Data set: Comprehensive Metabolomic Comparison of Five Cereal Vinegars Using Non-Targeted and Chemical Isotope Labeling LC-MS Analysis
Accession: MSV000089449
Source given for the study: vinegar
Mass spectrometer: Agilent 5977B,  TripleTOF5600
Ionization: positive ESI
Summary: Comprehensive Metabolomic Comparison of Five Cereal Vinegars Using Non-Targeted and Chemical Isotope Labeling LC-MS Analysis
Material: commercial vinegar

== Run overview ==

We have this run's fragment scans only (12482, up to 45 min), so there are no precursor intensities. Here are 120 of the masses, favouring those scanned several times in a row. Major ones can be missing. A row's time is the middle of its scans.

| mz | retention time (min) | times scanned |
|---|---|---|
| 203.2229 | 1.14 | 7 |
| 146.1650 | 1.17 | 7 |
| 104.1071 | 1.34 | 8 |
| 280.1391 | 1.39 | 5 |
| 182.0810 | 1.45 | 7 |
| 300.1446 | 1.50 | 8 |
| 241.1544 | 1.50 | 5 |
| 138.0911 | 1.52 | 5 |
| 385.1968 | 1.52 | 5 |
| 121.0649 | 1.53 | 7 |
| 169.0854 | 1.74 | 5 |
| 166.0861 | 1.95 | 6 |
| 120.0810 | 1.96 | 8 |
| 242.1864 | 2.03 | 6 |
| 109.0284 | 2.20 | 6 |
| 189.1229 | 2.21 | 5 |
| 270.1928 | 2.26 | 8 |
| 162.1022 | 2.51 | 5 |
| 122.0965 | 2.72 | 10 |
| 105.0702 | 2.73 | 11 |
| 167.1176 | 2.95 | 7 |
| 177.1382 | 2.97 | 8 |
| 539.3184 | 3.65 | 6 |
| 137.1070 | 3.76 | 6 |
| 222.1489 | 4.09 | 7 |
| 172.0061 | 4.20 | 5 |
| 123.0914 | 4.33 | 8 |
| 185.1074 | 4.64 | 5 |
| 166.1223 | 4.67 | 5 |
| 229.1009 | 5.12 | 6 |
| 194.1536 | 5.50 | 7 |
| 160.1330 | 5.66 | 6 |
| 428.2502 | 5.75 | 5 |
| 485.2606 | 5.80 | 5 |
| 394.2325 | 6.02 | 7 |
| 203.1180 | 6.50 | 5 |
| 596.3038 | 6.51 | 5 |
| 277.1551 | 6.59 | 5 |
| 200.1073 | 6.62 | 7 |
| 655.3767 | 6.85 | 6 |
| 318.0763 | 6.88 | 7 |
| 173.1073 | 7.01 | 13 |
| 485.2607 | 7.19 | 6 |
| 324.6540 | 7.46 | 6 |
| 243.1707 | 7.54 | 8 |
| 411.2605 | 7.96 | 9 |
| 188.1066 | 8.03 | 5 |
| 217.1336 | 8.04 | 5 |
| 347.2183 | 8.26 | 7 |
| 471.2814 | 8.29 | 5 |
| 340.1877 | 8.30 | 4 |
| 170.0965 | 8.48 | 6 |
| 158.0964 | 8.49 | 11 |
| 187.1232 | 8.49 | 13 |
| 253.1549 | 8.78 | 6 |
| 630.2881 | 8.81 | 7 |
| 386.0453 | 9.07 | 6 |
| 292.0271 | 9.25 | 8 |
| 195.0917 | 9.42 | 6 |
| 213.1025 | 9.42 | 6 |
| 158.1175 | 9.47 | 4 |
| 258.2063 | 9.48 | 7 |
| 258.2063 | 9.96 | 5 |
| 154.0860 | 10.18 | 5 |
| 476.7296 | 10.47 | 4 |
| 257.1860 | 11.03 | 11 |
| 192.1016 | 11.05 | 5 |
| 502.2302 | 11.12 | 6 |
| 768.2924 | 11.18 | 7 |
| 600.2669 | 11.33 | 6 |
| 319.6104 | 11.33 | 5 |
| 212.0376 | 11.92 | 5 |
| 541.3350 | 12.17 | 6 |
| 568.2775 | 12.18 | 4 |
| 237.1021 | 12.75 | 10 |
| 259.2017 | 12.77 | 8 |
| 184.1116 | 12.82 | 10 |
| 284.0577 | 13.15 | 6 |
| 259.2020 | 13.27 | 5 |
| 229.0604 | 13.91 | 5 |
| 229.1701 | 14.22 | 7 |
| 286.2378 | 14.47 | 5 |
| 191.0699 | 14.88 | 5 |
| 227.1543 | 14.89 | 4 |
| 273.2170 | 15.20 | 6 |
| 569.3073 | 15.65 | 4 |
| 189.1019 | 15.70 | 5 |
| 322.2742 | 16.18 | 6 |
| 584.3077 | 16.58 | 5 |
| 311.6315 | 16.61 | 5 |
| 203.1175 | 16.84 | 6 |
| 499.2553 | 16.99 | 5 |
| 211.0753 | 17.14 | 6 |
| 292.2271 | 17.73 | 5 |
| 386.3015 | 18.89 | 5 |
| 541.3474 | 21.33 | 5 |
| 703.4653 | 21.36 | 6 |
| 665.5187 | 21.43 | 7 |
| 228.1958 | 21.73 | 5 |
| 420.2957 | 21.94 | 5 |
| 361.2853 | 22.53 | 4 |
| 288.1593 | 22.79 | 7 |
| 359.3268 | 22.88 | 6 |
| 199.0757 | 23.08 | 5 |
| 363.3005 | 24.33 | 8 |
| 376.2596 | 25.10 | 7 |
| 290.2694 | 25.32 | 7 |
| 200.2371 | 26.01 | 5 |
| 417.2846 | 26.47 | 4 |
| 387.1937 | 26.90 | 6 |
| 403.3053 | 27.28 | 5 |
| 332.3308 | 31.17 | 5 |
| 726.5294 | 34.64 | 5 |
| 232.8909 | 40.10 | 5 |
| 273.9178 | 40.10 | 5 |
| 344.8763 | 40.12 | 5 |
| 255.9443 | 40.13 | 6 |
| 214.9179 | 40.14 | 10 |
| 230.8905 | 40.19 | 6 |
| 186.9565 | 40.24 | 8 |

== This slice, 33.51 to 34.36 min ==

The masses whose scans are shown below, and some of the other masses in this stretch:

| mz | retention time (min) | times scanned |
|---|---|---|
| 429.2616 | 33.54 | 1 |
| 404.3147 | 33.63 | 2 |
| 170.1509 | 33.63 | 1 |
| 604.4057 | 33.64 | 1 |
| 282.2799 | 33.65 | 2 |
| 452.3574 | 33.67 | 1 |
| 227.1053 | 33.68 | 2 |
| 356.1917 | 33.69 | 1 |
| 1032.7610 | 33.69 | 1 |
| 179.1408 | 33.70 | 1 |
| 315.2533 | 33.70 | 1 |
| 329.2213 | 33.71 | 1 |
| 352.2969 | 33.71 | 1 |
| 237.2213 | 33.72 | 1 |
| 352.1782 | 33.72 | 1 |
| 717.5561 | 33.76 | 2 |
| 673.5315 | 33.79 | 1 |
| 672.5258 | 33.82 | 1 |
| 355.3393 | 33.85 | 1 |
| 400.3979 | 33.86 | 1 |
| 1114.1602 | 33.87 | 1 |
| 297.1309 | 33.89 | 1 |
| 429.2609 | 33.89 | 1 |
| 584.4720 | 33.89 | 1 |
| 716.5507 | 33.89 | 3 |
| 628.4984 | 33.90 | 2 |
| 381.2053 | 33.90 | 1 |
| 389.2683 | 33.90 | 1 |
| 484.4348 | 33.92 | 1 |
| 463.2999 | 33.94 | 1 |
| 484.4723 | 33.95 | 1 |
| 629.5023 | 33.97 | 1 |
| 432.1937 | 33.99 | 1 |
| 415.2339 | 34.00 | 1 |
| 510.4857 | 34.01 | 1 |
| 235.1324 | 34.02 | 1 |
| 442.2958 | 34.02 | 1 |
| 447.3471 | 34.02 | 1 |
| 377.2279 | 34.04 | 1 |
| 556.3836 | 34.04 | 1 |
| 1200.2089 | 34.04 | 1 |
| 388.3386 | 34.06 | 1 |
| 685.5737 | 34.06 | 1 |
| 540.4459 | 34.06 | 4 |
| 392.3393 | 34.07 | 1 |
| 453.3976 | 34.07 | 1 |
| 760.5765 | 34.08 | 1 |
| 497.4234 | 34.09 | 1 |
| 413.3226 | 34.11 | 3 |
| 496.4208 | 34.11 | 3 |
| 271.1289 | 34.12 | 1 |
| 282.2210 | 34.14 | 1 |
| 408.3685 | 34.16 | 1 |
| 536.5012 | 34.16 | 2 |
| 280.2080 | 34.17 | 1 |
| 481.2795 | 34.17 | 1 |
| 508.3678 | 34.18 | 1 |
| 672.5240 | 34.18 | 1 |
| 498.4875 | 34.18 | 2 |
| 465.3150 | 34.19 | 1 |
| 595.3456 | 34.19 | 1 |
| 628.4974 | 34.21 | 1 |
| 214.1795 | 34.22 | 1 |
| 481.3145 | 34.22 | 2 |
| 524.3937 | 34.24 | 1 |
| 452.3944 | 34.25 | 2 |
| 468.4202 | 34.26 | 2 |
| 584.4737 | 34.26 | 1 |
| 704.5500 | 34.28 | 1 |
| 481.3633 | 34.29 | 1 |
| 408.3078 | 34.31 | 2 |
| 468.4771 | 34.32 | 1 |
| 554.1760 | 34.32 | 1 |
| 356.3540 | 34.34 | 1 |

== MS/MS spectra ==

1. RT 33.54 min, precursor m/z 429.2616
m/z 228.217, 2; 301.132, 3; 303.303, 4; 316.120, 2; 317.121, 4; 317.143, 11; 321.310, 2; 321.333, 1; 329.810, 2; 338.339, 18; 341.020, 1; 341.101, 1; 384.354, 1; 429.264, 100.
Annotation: Not annotated.

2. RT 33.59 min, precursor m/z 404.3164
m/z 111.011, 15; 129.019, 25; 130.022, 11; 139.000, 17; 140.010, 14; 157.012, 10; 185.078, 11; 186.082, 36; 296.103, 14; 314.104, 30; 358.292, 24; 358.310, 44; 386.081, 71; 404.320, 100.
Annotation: Losses from the precursor: CH2O2 to 358.310. Small ions: 129.019 C5H5O4+.

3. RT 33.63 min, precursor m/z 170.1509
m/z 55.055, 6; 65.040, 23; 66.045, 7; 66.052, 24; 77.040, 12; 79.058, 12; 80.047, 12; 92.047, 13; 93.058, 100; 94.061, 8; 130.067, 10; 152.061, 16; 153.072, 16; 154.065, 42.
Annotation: Unassigned.

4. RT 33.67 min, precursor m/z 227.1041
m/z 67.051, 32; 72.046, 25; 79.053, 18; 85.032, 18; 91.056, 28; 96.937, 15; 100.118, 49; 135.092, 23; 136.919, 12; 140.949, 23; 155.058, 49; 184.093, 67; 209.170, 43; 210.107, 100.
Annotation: Small ions: 135.092 C8H11N2+, 72.046 C3H6NO+.

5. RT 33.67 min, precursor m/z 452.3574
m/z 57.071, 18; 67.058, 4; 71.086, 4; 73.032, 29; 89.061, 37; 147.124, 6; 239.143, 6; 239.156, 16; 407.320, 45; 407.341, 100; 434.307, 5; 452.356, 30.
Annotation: Small ions: 147.124 C5H15N4O+, 89.061 C4H9O2+, 57.071 C4H9+. Commonly read as 89.061 (polyethylene glycol unit), though other structures fit.

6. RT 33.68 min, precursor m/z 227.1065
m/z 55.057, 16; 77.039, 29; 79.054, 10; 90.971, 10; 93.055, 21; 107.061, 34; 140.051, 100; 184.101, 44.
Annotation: Losses from the precursor: HNCO to 184.101. Small ions: 107.061 C6H7N2+, 93.055 C3H9O3+, 79.054 C6H7+, 77.039 C6H5+.

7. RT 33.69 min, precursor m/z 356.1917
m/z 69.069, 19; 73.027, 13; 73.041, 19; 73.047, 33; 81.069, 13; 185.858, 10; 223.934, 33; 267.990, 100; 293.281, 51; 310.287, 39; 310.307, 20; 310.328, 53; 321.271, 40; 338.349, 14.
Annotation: Small ions: 73.041 C2H5N2O+, 69.069 C5H9+.

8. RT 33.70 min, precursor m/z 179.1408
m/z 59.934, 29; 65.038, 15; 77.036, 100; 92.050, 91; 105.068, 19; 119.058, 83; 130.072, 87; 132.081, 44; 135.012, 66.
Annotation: Unknown.

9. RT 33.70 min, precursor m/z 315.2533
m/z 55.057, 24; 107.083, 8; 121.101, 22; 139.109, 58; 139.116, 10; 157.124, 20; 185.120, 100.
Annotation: [M+H]+ of C18H34O4; best candidate, uncertain: Dibutyl sebacate, CCCCOC(=O)CCCCCCCCC(=O)OCCCC.

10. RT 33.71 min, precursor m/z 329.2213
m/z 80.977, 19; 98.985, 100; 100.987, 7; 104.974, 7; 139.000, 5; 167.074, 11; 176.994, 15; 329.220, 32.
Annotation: Composition C16H35NaO3P+; not identified further. This ion alone may not settle the call.

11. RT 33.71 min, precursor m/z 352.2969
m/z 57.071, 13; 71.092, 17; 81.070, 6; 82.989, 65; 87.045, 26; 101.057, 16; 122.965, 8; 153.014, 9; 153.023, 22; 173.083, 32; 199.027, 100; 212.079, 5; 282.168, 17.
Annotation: Small ions: 87.045 C4H7O2+, 81.070 C6H9+, 57.071 C4H9+.

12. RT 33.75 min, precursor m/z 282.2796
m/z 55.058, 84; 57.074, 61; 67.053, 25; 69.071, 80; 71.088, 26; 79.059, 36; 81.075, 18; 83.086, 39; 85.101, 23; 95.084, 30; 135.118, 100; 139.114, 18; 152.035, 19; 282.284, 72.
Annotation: Small ions: 85.101 C6H13+, 83.086 C6H11+, 69.071 C5H9+.

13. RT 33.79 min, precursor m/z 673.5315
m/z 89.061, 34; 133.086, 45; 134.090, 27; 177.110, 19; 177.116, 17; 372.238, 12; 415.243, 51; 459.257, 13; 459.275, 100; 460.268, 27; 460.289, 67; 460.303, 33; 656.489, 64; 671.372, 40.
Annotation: Ion formula probably C34H74NO11+. The selected precursor is its M+1 isotope peak.

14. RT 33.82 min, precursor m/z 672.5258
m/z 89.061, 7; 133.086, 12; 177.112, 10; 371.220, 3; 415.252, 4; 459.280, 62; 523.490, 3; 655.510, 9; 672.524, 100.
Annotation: Ion C34H74NO11+, likely [M+NH4]+ of C34H70O11; structure open. Confidence 0.81.
Possible structures for C34H70O11 [M+NH4]+ (probability): CCCCCCCCCCCCCCOCCOCCOCCOCCOCCOCCOCCOCCOCCOCCO (0.35); CCCCCCCCCCCCC(C)OCCOCCOCCOCCOCCOCCOCCOCCOCCOCCO (in silico) (0.05); not listed (0.60)
Peaks: m/z 672.524 precursor; m/z 459.280 C20H43O11+; m/z 177.112 C8H17O4+; m/z 133.086 C6H13O3+; m/z 89.061 C4H9O2+

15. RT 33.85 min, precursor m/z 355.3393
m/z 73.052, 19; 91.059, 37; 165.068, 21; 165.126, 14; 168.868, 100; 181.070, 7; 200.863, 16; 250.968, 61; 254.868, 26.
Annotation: Ion formula probably C22H44NO2+. The selected precursor is its M+1 isotope peak.

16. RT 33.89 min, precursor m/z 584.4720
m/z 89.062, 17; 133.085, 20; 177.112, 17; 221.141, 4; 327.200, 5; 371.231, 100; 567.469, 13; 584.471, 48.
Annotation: Ion formula probably C30H66NO9+. This scan alone may not settle the call. Confidence 0.69.
Possible structures for C30H62O9 [M+NH4]+ (probability): CCCCCCCCCCCCCCOCCOCCOCCOCCOCCOCCOCCOCCO (0.26); not listed (0.74)
Peaks: m/z 584.471 precursor; m/z 371.231 C16H35O9+; m/z 221.141 C10H21O5+; m/z 177.112 C8H17O4+

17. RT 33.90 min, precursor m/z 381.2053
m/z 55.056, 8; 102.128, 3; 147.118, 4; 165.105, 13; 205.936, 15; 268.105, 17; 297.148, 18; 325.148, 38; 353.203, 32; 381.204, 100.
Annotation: Small ions: 147.118 C11H15+, 102.128 C6H16N+.

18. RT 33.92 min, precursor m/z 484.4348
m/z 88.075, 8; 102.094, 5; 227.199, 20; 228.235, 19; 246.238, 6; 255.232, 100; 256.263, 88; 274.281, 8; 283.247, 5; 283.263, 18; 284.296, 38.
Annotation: Candidate ion formulas, none certain: C29H58NO4+, score 0.85. Top candidate: [M+H]+ of C29H57NO4. Under C29H58NO4+: fragments: 284.296 C18H38NO+, 283.263 C18H35O2+, 256.263 C16H34NO+, 255.232 C16H31O2+, 88.075 C4H10NO+.

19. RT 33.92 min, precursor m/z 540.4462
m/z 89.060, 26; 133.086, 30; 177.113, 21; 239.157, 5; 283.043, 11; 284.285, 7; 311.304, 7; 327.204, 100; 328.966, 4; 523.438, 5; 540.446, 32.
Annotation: Tentatively CCCCCCCCCCCCCCOCCOCCOCCOCCOCCOCCOCCO or a related isomer (C28H58O8, [M+NH4]+). Confidence 0.57. Class: Organooxygen compounds.
Peaks: m/z 540.446 precursor; m/z 327.204 C14H31O8+

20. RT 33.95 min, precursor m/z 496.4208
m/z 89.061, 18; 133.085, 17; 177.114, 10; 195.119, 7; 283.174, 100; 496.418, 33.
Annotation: Composition C26H58NO7+; not identified further. This scan alone may not settle the call.

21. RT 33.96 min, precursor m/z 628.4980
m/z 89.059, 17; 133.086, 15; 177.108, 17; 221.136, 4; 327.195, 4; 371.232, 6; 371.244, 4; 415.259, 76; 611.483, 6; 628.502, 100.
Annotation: Composition C32H70NO10+; not identified further. This scan alone may not settle the call.

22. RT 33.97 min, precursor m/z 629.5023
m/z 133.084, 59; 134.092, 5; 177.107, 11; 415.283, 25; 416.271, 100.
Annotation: Ion formula probably C32H70NO10+. The selected precursor is its M+1 isotope peak.

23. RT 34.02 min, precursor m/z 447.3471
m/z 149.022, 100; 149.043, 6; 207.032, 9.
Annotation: Ion formula probably C28H47O4+. Some main peaks are unassigned, so the spectrum may be mixed.

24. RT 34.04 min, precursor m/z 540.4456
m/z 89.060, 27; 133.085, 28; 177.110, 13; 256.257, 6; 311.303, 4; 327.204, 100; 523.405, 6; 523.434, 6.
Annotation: Ion C28H62NO8+, likely [M+NH4]+ of C28H58O8; structure open. This scan alone may not settle the call. Confidence 0.80.
Possible structures for C28H58O8 [M+NH4]+ (probability): CCCCCCCCCCCCCCOCCOCCOCCOCCOCCOCCOCCO (0.19); CCCCCCCCCCCCC(C)OCCOCCOCCOCCOCCOCCOCCO (in silico) (0.04); not listed (0.77)
Peaks: m/z 327.204 C14H31O8+

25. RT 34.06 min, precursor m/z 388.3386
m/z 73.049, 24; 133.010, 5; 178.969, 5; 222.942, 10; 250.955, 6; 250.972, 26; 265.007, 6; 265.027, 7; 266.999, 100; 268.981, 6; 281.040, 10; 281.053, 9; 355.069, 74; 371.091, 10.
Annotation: Reads as siloxane background ion. Confidence 0.95.

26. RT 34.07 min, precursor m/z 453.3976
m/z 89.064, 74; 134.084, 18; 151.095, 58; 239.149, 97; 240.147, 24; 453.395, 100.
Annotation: Ion formula probably C24H54NO6+. The selected precursor is its M+1 isotope peak.

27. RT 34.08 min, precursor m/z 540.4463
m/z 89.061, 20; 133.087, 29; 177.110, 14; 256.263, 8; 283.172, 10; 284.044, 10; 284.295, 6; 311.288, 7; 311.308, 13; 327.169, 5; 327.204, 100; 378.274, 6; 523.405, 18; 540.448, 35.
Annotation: Tentatively CCCCCCCCCCCCCCOCCOCCOCCOCCOCCOCCOCCO or a related isomer (C28H58O8, [M+NH4]+). Confidence 0.56. Class: Organooxygen compounds. This scan alone may not settle the call.
Peaks: m/z 540.448 precursor; m/z 327.204 C14H31O8+; m/z 284.295 C18H38NO+; m/z 256.263 C16H34NO+

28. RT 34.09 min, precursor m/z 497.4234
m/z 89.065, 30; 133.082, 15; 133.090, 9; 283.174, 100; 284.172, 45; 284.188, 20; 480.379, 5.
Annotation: Ion formula probably C26H58NO7+. The selected precursor is its M+1 isotope peak. Confidence 0.82.

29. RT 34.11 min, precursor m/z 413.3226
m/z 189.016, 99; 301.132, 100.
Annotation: Ion formula probably C22H46NaO5+. This ion alone may not settle the call.

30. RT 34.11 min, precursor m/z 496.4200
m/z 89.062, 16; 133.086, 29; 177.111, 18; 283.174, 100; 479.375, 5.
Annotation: Composition C26H58NO7+; not identified further. This scan alone may not settle the call.

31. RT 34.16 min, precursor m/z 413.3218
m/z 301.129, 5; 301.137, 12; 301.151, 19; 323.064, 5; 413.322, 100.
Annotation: Ion formula probably C22H46NaO5+. This ion alone may not settle the call.

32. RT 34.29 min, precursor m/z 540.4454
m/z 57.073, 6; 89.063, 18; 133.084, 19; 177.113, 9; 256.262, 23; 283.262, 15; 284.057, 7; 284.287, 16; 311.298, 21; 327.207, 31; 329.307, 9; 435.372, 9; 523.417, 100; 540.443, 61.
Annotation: Composition C28H62NO8+; not identified further. This scan alone may not settle the call.

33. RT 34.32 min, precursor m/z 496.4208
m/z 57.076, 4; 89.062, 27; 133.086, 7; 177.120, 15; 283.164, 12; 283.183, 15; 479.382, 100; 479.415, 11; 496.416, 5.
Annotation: Composition C26H58NO7+; not identified further. This scan alone may not settle the call.

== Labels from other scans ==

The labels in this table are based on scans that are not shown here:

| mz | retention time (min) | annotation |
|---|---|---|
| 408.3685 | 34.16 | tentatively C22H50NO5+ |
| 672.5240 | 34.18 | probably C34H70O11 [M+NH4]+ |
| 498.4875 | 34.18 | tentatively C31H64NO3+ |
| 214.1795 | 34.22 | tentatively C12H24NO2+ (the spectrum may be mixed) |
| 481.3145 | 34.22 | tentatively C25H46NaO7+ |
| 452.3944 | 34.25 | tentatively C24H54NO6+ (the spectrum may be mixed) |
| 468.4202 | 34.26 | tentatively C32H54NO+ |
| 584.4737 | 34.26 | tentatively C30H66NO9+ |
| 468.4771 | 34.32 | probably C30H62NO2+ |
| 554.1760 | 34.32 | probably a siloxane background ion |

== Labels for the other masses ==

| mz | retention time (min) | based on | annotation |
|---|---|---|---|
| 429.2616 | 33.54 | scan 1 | unknown |
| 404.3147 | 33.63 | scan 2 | unknown |
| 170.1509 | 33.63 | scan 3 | unknown |
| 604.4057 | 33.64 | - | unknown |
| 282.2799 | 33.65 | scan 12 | unknown |
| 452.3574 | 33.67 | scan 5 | unknown |
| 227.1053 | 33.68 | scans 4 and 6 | unknown |
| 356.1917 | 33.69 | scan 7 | unknown |
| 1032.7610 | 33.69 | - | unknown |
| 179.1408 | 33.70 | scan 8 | unknown |
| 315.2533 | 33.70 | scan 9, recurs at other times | tentatively Dibutyl sebacate, C18H34O4 [M+H]+, usually a lab contaminant (perhaps background, or a peak's tail) |
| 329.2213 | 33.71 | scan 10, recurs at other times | probably C16H35NaO3P+ (perhaps background, or a peak's tail) |
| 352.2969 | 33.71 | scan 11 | unknown |
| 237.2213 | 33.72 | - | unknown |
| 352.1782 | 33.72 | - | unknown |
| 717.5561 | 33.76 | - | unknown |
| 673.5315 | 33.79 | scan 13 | perhaps an isotope peak of C34H74NO11+ |
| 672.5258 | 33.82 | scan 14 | probably C34H70O11 [M+NH4]+ |
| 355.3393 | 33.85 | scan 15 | perhaps an isotope peak of C22H44NO2+ |
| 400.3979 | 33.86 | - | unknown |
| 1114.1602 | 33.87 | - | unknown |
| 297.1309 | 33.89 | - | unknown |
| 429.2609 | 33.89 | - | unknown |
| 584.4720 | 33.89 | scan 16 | tentatively C30H66NO9+ |
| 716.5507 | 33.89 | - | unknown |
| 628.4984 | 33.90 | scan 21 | probably C32H70NO10+ |
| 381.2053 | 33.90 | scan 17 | unknown |
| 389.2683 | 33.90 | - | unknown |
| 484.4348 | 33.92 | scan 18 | unknown |
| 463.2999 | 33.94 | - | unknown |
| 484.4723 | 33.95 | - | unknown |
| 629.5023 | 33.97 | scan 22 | perhaps an isotope peak of C32H70NO10+ |
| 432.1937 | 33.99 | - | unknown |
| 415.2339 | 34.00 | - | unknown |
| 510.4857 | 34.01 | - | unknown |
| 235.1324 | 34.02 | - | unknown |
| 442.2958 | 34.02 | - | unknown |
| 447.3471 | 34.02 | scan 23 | tentatively C28H47O4+ (the spectrum may be mixed) |
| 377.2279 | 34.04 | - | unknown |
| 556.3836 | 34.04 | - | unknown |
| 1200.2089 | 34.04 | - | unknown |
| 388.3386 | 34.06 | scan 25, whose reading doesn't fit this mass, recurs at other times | unknown (perhaps background, or a peak's tail) |
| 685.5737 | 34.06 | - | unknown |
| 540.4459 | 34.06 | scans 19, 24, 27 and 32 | tentatively CCCCCCCCCCCCCCOCCOCCOCCOCCOCCOCCOCCO or an isomer, C28H58O8 [M+NH4]+, usually a lab contaminant |
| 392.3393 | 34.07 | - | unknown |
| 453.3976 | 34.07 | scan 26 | perhaps an isotope peak of C24H54NO6+ |
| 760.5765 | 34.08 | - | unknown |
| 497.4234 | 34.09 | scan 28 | perhaps an isotope peak of C26H58NO7+ |
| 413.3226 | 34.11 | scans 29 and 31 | tentatively C22H46NaO5+ |
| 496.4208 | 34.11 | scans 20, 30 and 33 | probably C26H58NO7+ |
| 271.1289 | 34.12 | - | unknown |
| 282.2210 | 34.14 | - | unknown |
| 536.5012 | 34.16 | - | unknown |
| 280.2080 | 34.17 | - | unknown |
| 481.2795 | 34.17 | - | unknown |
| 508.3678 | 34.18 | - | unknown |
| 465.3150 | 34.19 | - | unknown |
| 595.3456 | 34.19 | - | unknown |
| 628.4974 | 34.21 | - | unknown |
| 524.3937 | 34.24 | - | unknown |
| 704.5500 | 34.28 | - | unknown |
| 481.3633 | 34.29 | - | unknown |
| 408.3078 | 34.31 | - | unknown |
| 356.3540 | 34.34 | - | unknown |